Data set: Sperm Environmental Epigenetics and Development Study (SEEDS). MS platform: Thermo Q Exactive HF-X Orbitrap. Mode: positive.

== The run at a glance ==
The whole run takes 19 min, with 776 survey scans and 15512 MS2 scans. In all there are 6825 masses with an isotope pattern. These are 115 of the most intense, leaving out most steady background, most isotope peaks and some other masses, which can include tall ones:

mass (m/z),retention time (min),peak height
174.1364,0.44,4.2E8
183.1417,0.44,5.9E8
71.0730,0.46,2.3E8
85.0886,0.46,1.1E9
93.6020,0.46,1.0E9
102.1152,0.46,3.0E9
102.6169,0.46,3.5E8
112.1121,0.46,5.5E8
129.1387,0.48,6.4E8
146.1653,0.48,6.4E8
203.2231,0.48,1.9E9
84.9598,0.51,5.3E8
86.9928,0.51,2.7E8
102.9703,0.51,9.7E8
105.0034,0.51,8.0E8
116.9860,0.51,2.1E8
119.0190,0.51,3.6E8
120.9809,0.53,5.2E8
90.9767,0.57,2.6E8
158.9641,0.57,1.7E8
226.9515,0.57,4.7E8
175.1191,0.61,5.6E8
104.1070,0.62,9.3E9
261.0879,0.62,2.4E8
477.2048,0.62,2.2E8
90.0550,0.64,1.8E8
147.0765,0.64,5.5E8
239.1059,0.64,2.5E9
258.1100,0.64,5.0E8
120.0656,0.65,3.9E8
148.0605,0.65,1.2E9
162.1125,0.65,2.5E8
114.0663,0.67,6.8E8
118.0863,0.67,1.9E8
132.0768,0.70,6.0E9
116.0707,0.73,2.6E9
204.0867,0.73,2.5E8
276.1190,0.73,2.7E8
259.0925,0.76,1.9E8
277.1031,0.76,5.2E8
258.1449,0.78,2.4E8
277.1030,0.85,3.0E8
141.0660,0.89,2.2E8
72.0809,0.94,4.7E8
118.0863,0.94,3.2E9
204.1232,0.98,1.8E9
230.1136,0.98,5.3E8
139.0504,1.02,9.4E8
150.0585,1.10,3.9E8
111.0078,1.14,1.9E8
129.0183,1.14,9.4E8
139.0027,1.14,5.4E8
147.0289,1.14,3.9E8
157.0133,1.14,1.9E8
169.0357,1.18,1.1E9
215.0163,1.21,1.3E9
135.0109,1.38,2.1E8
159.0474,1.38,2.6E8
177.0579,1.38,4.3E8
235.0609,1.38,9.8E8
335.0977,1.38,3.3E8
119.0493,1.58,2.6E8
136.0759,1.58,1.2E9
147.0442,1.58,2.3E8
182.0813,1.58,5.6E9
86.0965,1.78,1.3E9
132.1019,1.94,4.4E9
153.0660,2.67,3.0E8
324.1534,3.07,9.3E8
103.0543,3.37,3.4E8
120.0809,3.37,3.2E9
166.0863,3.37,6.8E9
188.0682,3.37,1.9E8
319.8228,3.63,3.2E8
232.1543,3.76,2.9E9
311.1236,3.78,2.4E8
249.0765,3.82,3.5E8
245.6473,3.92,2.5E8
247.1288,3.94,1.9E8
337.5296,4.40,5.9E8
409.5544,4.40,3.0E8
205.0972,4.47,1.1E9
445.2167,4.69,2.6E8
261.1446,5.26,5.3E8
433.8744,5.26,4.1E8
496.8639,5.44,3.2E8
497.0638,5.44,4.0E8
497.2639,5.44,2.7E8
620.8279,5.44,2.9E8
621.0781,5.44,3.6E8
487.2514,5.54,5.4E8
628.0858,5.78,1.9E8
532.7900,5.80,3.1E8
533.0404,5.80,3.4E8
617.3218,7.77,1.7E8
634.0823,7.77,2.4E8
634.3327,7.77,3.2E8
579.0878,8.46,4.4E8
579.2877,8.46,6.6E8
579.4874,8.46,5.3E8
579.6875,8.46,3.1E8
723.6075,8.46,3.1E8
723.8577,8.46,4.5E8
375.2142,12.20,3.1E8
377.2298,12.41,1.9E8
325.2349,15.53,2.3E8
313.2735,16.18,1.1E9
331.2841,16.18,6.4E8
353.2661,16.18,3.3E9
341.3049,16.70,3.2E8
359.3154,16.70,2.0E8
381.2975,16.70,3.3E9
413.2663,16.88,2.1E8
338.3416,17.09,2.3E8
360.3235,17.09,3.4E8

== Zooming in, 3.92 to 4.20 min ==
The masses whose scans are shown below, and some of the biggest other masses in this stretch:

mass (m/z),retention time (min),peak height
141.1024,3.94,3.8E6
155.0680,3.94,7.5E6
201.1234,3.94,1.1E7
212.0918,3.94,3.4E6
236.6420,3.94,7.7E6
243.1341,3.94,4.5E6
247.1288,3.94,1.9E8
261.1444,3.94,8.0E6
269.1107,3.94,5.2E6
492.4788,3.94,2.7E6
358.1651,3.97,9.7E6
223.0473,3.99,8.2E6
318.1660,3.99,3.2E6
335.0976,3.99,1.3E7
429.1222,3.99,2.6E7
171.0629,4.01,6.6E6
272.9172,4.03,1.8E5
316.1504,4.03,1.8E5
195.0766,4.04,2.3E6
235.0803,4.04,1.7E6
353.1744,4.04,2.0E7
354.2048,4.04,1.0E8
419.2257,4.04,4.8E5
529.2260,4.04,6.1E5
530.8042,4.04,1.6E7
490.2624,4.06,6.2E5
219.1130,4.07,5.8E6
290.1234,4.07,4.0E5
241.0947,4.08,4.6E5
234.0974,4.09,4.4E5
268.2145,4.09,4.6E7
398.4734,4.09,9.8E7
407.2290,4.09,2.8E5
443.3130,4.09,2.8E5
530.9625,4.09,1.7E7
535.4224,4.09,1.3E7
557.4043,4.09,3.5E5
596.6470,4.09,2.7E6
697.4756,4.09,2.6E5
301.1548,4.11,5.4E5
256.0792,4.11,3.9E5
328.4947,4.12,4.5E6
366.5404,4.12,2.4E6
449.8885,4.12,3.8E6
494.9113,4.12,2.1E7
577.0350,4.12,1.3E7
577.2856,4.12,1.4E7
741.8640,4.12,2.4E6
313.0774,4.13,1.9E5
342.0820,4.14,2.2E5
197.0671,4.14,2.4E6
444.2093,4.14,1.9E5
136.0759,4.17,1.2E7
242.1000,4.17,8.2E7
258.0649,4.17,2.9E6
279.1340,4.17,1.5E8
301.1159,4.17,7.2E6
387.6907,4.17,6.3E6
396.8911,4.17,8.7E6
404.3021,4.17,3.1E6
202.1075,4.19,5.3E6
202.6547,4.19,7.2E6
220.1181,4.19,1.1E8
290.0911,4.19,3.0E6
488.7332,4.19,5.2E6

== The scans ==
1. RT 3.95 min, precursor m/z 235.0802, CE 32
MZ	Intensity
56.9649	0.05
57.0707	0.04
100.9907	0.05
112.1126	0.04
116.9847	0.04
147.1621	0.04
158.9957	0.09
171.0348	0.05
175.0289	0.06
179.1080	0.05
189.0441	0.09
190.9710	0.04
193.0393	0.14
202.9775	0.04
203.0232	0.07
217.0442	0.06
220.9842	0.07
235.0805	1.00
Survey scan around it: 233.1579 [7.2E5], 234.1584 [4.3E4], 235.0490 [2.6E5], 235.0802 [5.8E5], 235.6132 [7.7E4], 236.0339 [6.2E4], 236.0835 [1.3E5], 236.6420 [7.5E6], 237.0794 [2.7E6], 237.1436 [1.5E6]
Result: The ion is C8H12N4NaO3+. Another ion of the same compound would help confirm this.

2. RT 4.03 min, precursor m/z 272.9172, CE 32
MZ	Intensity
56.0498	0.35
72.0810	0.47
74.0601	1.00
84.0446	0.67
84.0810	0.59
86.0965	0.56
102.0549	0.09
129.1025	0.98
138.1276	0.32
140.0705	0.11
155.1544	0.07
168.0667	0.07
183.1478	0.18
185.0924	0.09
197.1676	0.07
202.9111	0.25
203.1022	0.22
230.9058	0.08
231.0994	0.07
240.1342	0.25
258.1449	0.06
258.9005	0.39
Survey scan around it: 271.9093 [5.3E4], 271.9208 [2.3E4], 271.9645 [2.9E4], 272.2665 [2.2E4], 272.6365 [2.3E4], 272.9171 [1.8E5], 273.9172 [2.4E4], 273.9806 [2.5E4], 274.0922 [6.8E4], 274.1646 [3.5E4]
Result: Reads as inorganic or metal-containing ion. This scan alone may not settle the call. Estimated probability 0.78.

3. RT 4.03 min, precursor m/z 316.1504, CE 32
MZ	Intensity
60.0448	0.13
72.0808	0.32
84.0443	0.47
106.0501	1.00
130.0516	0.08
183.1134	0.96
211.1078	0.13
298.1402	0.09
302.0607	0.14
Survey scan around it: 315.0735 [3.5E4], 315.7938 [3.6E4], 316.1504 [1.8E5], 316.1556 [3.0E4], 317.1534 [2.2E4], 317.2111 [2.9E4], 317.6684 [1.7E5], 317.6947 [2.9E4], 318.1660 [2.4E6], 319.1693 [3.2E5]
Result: C13H22N3O6+; most likely C13H21N3O6 as [M+H]+. No structure assigned. Estimated probability 0.84.
Structure candidates, most likely first:
  Glu-Val-Ser, CC(C)C(NC(=O)C(N)CCC(=O)O)C(=O)NC(CO)C(=O)O as [M+H-H2O]+ 17%
  CC(C)C(NC(=O)C1CCC(=O)N1)C(=O)NC(CO)C(=O)O as [M+H]+ (in silico) 5%
  not listed 78%
Peaks:
  298.1402 C13H20N3O5+ (H2O lost)
  211.1078 C10H15N2O3+
  183.1134 C9H15N2O2+
  106.0501 C3H8NO3+
  84.0443 C4H6NO+
  72.0808 C4H10N+
  60.0448 C2H6NO+

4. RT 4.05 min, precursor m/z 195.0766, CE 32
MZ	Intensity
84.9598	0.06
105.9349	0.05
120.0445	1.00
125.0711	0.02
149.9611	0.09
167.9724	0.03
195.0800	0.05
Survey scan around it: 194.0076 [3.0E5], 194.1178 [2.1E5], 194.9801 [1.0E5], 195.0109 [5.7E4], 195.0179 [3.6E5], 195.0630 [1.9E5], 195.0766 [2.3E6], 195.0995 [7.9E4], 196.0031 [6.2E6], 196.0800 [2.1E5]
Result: [M+H]+ of C9H10N2O3, probably 4-Aminohippuric acid, Nc1ccc(C(=O)NCC(=O)O)cc1. Estimated probability 0.72.
Structure candidates for C9H10N2O3 [M+H]+, most likely first:
  4-Aminohippuric acid, Nc1ccc(C(=O)NCC(=O)O)cc1 72%
  not listed 28%
Peaks:
  120.0445 C7H6NO+ (C2H5NO2 lost)

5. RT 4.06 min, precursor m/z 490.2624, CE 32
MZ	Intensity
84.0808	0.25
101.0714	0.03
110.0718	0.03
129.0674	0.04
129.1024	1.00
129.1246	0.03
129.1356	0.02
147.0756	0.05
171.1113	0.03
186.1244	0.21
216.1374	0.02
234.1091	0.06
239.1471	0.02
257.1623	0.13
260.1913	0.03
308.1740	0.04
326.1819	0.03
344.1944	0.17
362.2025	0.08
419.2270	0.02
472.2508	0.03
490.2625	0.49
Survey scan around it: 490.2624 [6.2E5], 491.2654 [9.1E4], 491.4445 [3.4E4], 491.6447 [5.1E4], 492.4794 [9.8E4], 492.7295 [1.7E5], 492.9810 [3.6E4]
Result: C19H36N7O8+; most likely C19H35N7O8 as [M+H]+. No structure assigned. Estimated probability 0.99. Class: Polypeptides.
Peaks:
  490.2625 precursor
  344.1944 C16H28N2O6+•
  186.1244 C8H16N3O2+
  129.1024 C6H13N2O+
  84.0808 C5H10N+

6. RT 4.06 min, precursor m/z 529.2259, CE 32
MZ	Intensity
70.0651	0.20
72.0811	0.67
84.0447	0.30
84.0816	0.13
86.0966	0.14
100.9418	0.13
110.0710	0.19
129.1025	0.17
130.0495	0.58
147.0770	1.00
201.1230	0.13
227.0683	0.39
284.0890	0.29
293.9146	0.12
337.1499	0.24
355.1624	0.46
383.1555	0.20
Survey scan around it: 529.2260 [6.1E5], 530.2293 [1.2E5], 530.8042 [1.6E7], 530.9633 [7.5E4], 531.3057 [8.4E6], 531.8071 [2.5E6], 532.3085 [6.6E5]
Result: C21H33N6O10+; most likely C21H32N6O10 as [M+H]+. No structure assigned. Estimated probability 0.86.
Structure candidates for C21H32N6O10 [M+H]+, most likely first:
  CC(C)C(NC(=O)CNC(=O)C(CC(=O)O)NC(=O)C1CCC(=O)N1)C(=O)NC(CCC(N)=O)C(=O)O (in silico) 16%
  not listed 84%
Peaks:
  383.1555 C16H23N4O7+
  355.1624 C15H23N4O6+
  284.0890 C13H16O7+•
  227.0683 C10H7N6O+
  201.1230 C9H17N2O3+
  147.0770 C5H11N2O3+
  130.0495 C5H8NO3+
  129.1025 C6H13N2O+
  110.0710 C5H8N3+
  86.0966 C5H12N+
  84.0816 C5H10N+
  84.0447 C4H6NO+
  72.0811 C4H10N+
  70.0651 C4H8N+

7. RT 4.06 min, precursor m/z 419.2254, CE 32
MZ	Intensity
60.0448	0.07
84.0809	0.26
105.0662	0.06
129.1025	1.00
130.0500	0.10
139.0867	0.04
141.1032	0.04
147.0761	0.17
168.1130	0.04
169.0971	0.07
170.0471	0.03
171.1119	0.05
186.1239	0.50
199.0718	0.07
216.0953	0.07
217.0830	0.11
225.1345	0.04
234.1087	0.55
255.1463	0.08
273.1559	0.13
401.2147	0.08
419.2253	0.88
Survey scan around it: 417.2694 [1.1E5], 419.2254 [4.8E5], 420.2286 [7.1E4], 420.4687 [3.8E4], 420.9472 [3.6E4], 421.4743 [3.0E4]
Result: C16H31N6O7+; most likely C16H30N6O7 as [M+H]+. No structure assigned. Estimated probability 1.00. Class: Polypeptides.
Structure candidates for C16H30N6O7 [M+H]+, most likely first:
  NCCCCC(NC(=O)CN)C(=O)NC(CO)C(=O)NC(CCC(N)=O)C(=O)O (in silico) 18%
  not listed 82%
Peaks:
  419.2253 precursor
  401.2147 C16H29N6O6+ (H2O lost)
  273.1559 C11H21N4O4+
  255.1463 C11H19N4O3+
  234.1087 C8H16N3O5+
  199.0718 C8H11N2O4+
  186.1239 C8H16N3O2+
  169.0971 C8H13N2O2+
  168.1130 C8H14N3O+
  147.0761 C5H11N2O3+
  141.1032 C7H13N2O+
  130.0500 C5H8NO3+
  129.1025 C6H13N2O+
  105.0662 C3H9N2O2+
  84.0809 C5H10N+
  60.0448 C2H6NO+

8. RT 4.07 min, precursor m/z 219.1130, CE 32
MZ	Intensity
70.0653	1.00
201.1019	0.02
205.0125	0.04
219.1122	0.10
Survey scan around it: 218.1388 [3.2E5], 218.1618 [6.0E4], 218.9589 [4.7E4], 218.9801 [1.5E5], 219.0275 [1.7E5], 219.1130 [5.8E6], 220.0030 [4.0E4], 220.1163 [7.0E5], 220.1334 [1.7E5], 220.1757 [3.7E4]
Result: The ion is C12H15N2O2+. Estimated probability 0.97.
Peaks:
  219.1122 precursor
  70.0653 C4H8N+

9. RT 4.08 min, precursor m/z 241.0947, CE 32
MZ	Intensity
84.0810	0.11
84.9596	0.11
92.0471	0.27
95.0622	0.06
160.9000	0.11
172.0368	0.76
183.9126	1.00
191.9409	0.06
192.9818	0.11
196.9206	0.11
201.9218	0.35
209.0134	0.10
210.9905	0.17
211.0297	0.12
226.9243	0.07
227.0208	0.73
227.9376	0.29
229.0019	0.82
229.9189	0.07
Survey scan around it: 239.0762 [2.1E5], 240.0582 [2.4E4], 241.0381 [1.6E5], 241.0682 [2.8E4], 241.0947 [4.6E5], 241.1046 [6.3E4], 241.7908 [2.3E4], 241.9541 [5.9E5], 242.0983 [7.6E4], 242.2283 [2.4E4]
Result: The ion is C12H14N2NaO2+. Another ion of the same compound would help confirm this. Some main peaks are unassigned, so the spectrum may be mixed.

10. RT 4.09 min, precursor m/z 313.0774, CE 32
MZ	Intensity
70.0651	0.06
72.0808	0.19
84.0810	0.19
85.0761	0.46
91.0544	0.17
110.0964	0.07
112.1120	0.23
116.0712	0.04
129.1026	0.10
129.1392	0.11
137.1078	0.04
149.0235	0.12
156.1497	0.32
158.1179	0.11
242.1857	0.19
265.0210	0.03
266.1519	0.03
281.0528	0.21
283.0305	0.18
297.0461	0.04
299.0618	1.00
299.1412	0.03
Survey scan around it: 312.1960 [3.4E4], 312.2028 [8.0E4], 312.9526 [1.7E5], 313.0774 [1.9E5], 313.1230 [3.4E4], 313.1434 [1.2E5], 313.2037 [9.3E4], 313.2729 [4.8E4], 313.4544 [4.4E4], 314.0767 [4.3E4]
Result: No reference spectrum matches. Formula: undetermined. Small ions: 112.1120 C7H14N+, 110.0964 C7H12N+, 91.0544 C7H7+, 85.0761 C4H9N2+, 84.0810 C5H10N+, 72.0808 C4H10N+, 70.0651 C4H8N+. The spectrum may be mixed.

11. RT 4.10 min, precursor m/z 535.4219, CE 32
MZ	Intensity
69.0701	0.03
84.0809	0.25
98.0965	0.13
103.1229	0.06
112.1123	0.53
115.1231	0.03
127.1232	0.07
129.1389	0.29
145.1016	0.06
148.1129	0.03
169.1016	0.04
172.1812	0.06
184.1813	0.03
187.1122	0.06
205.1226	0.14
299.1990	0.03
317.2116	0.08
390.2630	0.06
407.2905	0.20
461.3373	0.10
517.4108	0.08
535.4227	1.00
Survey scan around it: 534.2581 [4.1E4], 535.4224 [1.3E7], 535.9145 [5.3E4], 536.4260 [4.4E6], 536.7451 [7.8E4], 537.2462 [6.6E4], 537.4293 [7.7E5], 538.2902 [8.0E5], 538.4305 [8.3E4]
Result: Ion formula probably C30H55N4O4+. Estimated probability 0.81.
Peaks:
  535.4227 precursor
  517.4108 C30H53N4O3+ (H2O lost)
  461.3373 C27H45N2O4+ (C3H10N2 lost)
  407.2905 C23H39N2O4+
  390.2630 C21H34N4O3+•
  317.2116 C20H29O3+
  205.1226 C13H17O2+
  187.1122 C13H15O+
  184.1813 C10H22N3+
  172.1812 C9H22N3+
  169.1016 C13H13+
  148.1129 C10H14N+
  145.1016 C11H13+
  129.1389 C7H17N2+
  127.1232 C7H15N2+
  115.1231 C6H15N2+
  112.1123 C7H14N+
  103.1229 C5H15N2+
  98.0965 C6H12N+
  84.0809 C5H10N+
  69.0701 C5H9+

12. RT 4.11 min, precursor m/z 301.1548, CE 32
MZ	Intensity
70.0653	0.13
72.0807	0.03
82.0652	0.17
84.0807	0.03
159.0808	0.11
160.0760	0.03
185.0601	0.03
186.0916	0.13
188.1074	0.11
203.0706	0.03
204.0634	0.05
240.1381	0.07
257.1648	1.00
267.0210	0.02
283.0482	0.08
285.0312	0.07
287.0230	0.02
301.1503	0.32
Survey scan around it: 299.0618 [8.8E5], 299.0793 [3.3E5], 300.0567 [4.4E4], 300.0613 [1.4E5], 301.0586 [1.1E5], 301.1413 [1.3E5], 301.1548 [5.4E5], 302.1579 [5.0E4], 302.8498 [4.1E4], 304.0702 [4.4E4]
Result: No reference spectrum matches. Candidate ion formulas, none certain: C17H21N2O3+ 0.75. The first would be C17H20N2O3 as [M+H]+. If C17H21N2O3+: peaks explained: 257.1648 C16H21N2O+, 240.1381 C16H18NO+, 188.1074 C12H14NO+, 186.0916 C12H12NO+, 159.0808 C11H11O+, 82.0652 C5H8N+, 70.0653 C4H8N+. Precursor loses CO2 to 257.1648.

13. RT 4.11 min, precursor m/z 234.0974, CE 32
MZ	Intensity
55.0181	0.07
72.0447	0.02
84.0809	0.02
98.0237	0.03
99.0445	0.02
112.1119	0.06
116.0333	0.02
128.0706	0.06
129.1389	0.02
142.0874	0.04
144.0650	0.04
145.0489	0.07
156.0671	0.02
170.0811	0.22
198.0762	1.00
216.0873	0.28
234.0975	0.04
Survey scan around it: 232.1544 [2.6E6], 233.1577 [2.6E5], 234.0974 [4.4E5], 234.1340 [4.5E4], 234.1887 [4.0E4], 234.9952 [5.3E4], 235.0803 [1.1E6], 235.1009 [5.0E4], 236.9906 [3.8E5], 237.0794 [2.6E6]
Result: C9H16NO6+; most likely C9H15NO6 as [M+H]+. No structure assigned. Estimated probability 0.97. Class: Carboxylic acids and derivatives.
Structure candidates for C9H15NO6 [M+H]+, most likely first:
  CC(C)(C(=O)O)C(O)C(=O)NCCC(=O)O 50%
  not listed 50%
Peaks:
  234.0975 precursor
  216.0873 C9H14NO5+ (H2O lost)
  198.0762 C9H12NO4+ (2 H2O lost)
  170.0811 C8H12NO3+ (CH2O2 + H2O lost)
  145.0489 C6H9O4+ (C3H7NO2 lost)
  128.0706 C6H10NO2+
  112.1119 C7H14N+
  55.0181 C3H3O+

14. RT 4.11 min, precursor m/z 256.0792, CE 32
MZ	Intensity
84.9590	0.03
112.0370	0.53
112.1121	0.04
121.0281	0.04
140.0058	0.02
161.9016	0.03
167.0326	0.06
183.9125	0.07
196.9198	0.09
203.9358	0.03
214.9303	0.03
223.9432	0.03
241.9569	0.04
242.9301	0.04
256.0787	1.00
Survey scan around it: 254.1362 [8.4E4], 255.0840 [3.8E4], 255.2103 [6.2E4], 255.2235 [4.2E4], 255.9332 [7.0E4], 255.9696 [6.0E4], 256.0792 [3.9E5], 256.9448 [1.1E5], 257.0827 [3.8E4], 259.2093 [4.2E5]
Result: Ion formula probably C9H15NNaO6+. Estimated probability 0.55.
Peaks:
  256.0787 precursor
  167.0326 C6H8NaO4+ (C3H7NO2 lost)
  121.0281 C7H5O2+
  112.0370 C3H7NNaO2+

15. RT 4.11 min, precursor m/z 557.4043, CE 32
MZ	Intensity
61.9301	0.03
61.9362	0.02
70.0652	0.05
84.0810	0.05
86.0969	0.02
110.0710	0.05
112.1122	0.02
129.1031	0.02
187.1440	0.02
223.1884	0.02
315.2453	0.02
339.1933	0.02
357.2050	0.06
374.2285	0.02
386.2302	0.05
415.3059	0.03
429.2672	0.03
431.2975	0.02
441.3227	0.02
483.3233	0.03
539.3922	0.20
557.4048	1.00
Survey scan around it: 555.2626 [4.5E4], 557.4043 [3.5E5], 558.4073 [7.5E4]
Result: Ion formula probably C30H54N4NaO4+. Another ion of the same compound would help confirm this. Estimated probability 0.79.
Peaks:
  557.4048 precursor
  539.3922 C30H52N4NaO3+ (H2O lost)
  441.3227 C26H44NNaO3+•
  386.2302 C21H33NNaO4+
  357.2050 C20H30NaO4+
  339.1933 C20H28NaO3+
  187.1440 C9H19N2O2+
  129.1031 C6H13N2O+
  112.1122 C7H14N+
  110.0710 C5H8N3+
  86.0969 C5H12N+
  84.0810 C5H10N+
  70.0652 C4H8N+

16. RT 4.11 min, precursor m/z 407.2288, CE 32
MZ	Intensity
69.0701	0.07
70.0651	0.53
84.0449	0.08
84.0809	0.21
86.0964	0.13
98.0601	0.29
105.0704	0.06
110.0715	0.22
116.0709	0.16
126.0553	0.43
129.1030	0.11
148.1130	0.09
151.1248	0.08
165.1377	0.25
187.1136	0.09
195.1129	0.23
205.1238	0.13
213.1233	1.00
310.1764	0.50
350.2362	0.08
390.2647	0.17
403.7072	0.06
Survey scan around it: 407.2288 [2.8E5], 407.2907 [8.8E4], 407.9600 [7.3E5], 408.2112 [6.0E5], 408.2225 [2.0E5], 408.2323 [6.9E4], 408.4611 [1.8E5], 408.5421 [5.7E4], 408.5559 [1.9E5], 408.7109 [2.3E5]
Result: C20H31N4O5+; most likely C20H30N4O5 as [M+H]+. No structure assigned. Estimated probability 0.94.
Structure candidates for C20H30N4O5 [M+H]+, most likely first:
  O=C(O)C1CCCN1C(=O)C1CCCN1C(=O)C1CCCN1C(=O)C1CCCN1 (in silico) 22%
  O=C(OC(=O)C1CCCN1C(=O)C1CCCN1)C1CCCN1C(=O)C1CCCN1 3%
  not listed 75%
Peaks:
  310.1764 C15H24N3O4+ (C5H7NO lost)
  213.1233 C10H17N2O3+
  195.1129 C10H15N2O2+
  148.1130 C10H14N+
  129.1030 C6H13N2O+
  126.0553 C6H8NO2+
  116.0709 C5H10NO2+
  110.0715 C5H8N3+
  105.0704 C8H9+
  98.0601 C5H8NO+
  86.0964 C5H12N+
  84.0809 C5H10N+
  84.0449 C4H6NO+
  70.0651 C4H8N+
  69.0701 C5H9+

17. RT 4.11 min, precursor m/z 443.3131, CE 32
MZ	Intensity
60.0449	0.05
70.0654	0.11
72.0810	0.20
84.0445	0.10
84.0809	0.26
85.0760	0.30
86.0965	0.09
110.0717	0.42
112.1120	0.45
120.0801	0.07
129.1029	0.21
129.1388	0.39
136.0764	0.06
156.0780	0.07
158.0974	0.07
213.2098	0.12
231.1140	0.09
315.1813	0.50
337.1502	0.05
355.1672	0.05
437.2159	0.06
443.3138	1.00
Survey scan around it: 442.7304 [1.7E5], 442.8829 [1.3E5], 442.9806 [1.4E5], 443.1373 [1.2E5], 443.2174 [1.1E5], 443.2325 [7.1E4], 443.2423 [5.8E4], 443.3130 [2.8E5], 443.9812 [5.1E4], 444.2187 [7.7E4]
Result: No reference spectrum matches. Candidate ion formulas, none certain: C24H39N6O2+ 0.09. Small ions: 129.1388 C7H17N2+, 112.1120 C7H14N+, 110.0717 C5H8N3+, 86.0965 C5H12N+, 85.0760 C4H9N2+, 84.0809 C5H10N+, 84.0445 C4H6NO+, 72.0810 C4H10N+, 70.0654 C4H8N+, 60.0449 C2H6NO+. The spectrum may be mixed.

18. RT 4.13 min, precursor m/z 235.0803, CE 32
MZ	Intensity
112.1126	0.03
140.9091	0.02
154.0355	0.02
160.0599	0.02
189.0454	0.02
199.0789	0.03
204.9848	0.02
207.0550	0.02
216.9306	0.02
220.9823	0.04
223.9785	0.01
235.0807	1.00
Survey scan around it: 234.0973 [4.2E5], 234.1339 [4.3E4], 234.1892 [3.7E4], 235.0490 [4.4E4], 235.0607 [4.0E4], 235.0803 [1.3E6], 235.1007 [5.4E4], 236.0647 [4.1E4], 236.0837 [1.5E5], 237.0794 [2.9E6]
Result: The ion is C8H12N4NaO3+. Another ion of the same compound would help confirm this.

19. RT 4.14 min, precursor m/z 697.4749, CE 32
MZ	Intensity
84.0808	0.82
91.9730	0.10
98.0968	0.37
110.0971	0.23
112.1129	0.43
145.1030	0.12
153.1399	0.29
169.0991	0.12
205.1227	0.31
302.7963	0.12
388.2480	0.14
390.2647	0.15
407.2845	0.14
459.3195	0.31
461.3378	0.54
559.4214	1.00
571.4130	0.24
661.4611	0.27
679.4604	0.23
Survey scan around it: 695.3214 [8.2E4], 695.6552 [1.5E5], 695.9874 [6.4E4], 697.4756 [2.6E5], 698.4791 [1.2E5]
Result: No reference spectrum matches. Candidate ion formulas, none certain: C39H66N2NaO7+ 0.56; C36H65N4O9+ 0.32. The first would be C39H66N2O7 as [M+Na]+. If C39H66N2NaO7+: fragment formulas: 461.3378 C27H45N2O4+, 459.3195 C25H44N2NaO4+, 390.2647 C23H36NO4+, 388.2480 C23H34NO4+, 205.1227 C13H17O2+, 112.1129 C7H14N+, 110.0971 C7H12N+, 98.0968 C6H12N+, 84.0808 C5H10N+.

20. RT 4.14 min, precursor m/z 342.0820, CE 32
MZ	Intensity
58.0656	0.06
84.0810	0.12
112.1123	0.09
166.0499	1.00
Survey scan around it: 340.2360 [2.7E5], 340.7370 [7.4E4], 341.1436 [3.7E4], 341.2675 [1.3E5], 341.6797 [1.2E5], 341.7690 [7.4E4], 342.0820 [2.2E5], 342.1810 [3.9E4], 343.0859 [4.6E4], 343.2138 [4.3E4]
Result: Ion formula probably C14H16NO9+. Estimated probability 0.81. The spectrum may be mixed.
Structure candidates for C14H15NO9 [M+H]+, most likely first:
  2-Hydroxy-1,4-benzoxazin-3-one glucuronide, O=C(O)C1OC(OC2Oc3ccccc3N=C2O)C(O)C(O)C1O 13%
  not listed 87%
Peaks:
  166.0499 C8H8NO3+
  84.0810 C5H10N+
  58.0656 C3H8N+

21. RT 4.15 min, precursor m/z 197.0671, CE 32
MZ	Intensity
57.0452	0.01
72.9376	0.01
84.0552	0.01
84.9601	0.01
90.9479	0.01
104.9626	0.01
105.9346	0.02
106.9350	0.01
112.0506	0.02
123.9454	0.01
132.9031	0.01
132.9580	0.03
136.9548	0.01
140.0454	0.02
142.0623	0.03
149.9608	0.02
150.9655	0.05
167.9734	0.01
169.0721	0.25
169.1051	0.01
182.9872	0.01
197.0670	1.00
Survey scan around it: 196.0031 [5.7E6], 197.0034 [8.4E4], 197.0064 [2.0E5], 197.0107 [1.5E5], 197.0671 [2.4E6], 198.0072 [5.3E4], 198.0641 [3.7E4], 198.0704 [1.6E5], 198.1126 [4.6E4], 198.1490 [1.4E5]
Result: Ion formula probably C7H9N4O3+. This spectrum alone may not be enough to confirm it. Estimated probability 0.83.
Structure candidates for C7H8N4O3 [M+H]+, most likely first:
  1,3-dimethyluric acid, Cn1c(=O)c2[nH]c(=O)[nH]c2n(C)c1=O 42%
  not listed 58%
Peaks:
  197.0670 precursor
  169.0721 C6H9N4O2+ (CO lost)
  140.0454 C5H6N3O2+ (C2H3NO lost)
  112.0506 C4H6N3O+ (C3H3NO2 lost)

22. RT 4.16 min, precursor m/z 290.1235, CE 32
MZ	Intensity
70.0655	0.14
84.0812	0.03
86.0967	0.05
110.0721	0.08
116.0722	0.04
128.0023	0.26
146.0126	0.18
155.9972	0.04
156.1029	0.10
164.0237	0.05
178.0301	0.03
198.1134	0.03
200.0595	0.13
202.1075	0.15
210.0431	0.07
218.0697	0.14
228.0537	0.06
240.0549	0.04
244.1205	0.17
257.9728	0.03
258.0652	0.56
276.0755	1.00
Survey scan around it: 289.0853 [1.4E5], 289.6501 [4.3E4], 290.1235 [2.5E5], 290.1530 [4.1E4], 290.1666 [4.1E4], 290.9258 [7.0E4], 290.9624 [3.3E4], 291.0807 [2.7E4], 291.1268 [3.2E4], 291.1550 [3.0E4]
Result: Ion formula probably C12H20NO7+. Some main peaks are unassigned, so the spectrum may be mixed.

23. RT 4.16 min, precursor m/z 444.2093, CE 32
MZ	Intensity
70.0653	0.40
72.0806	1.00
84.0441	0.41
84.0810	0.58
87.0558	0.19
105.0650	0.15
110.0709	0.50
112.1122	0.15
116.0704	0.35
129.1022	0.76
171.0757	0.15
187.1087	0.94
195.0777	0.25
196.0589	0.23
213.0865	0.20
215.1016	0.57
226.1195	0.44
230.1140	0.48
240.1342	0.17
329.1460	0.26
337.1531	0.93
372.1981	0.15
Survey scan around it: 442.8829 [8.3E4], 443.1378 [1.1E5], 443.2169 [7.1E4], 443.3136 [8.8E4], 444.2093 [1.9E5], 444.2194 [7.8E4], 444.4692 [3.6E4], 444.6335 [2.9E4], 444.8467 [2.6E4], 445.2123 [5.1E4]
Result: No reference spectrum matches. Formula: undetermined. Small ions: 129.1022 C6H13N2O+, 116.0704 C5H10NO2+, 112.1122 C7H14N+, 110.0709 C5H8N3+, 87.0558 C3H7N2O+, 84.0810 C5H10N+, 84.0441 C4H6NO+, 72.0806 C4H10N+, 70.0653 C4H8N+.

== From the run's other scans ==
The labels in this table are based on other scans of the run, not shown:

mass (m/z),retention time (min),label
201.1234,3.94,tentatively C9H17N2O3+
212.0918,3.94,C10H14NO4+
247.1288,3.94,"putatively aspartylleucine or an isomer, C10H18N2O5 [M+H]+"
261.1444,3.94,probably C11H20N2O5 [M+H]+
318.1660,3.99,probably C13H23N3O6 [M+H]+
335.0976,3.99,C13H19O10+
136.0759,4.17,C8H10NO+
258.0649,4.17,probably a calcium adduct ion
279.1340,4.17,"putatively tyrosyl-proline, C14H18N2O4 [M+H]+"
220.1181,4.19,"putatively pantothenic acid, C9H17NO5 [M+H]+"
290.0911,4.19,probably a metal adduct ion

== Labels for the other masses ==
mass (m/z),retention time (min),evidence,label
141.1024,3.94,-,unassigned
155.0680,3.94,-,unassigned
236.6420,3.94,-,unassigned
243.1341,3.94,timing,probably [M+H-H2O]+ of the molecule that gives 261.1444 (C11H20N2O5)
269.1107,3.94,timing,probably [M+Na]+ of the molecule that gives 247.1288 (putatively aspartylleucine or an isomer)
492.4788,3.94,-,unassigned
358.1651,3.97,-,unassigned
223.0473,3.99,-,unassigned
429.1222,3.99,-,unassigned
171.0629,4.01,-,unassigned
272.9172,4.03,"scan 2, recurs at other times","probably an inorganic or metal-containing ion (perhaps background, or a peak's tail)"
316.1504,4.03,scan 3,probably C13H21N3O6 [M+H]+
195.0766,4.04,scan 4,"likely 4-Aminohippuric acid, C9H10N2O3 [M+H]+"
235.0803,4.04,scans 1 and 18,probably C8H12N4NaO3+
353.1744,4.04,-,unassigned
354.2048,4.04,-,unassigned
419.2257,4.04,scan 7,probably C16H30N6O7 [M+H]+
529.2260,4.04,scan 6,probably C21H32N6O10 [M+H]+
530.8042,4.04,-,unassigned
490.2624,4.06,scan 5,probably C19H35N7O8 [M+H]+
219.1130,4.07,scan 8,C12H15N2O2+
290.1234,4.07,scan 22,tentatively C12H20NO7+ (the spectrum may be mixed)
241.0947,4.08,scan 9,probably C12H14N2NaO2+ (the spectrum may be mixed)
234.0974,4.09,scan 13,probably C9H15NO6 [M+H]+
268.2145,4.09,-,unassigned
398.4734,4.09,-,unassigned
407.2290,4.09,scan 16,probably C20H30N4O5 [M+H]+
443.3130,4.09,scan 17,unassigned
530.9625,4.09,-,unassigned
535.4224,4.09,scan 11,tentatively C30H55N4O4+
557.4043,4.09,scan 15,tentatively C30H54N4NaO4+
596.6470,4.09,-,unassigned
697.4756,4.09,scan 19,unassigned
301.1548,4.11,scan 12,unassigned
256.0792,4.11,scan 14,tentatively C9H15NNaO6+
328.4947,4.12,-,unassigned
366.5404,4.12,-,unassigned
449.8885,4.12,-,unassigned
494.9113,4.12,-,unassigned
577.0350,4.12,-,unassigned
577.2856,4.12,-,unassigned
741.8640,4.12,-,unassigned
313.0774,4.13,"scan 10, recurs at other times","unassigned (perhaps background, or a peak's tail)"
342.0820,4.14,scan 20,tentatively C14H16NO9+ (the spectrum may be mixed)
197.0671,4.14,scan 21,tentatively C7H9N4O3+
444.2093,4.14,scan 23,unassigned
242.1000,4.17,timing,probably [M+Na]+ of the molecule that gives 220.1181 (putatively pantothenic acid)
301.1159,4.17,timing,probably [M+Na]+ of the molecule that gives 279.1340 (putatively tyrosyl-proline)
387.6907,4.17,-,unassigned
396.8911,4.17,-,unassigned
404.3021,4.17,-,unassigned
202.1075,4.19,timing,probably [M+H-H2O]+ of the molecule that gives 220.1181 (putatively pantothenic acid)
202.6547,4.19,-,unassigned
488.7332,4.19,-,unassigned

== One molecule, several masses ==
- At 3.94 min, 2 masses probably come from one molecule, putatively aspartylleucine or an isomer (C10H18N2O5): 247.1288 [M+H]+ and 269.1107 [M+Na]+.
- At 3.94 min, 2 masses probably come from one molecule, C11H20N2O5: 261.1444 [M+H]+ and 243.1341 [M+H-H2O]+.
- At 4.17 min, 2 masses probably come from one molecule, putatively tyrosyl-proline (C14H18N2O4): 279.1340 [M+H]+ and 301.1159 [M+Na]+.
- At 4.19 min, 3 masses probably come from one molecule, putatively pantothenic acid (C9H17NO5): 220.1181 [M+H]+, 242.1000 [M+Na]+ and 202.1075 [M+H-H2O]+.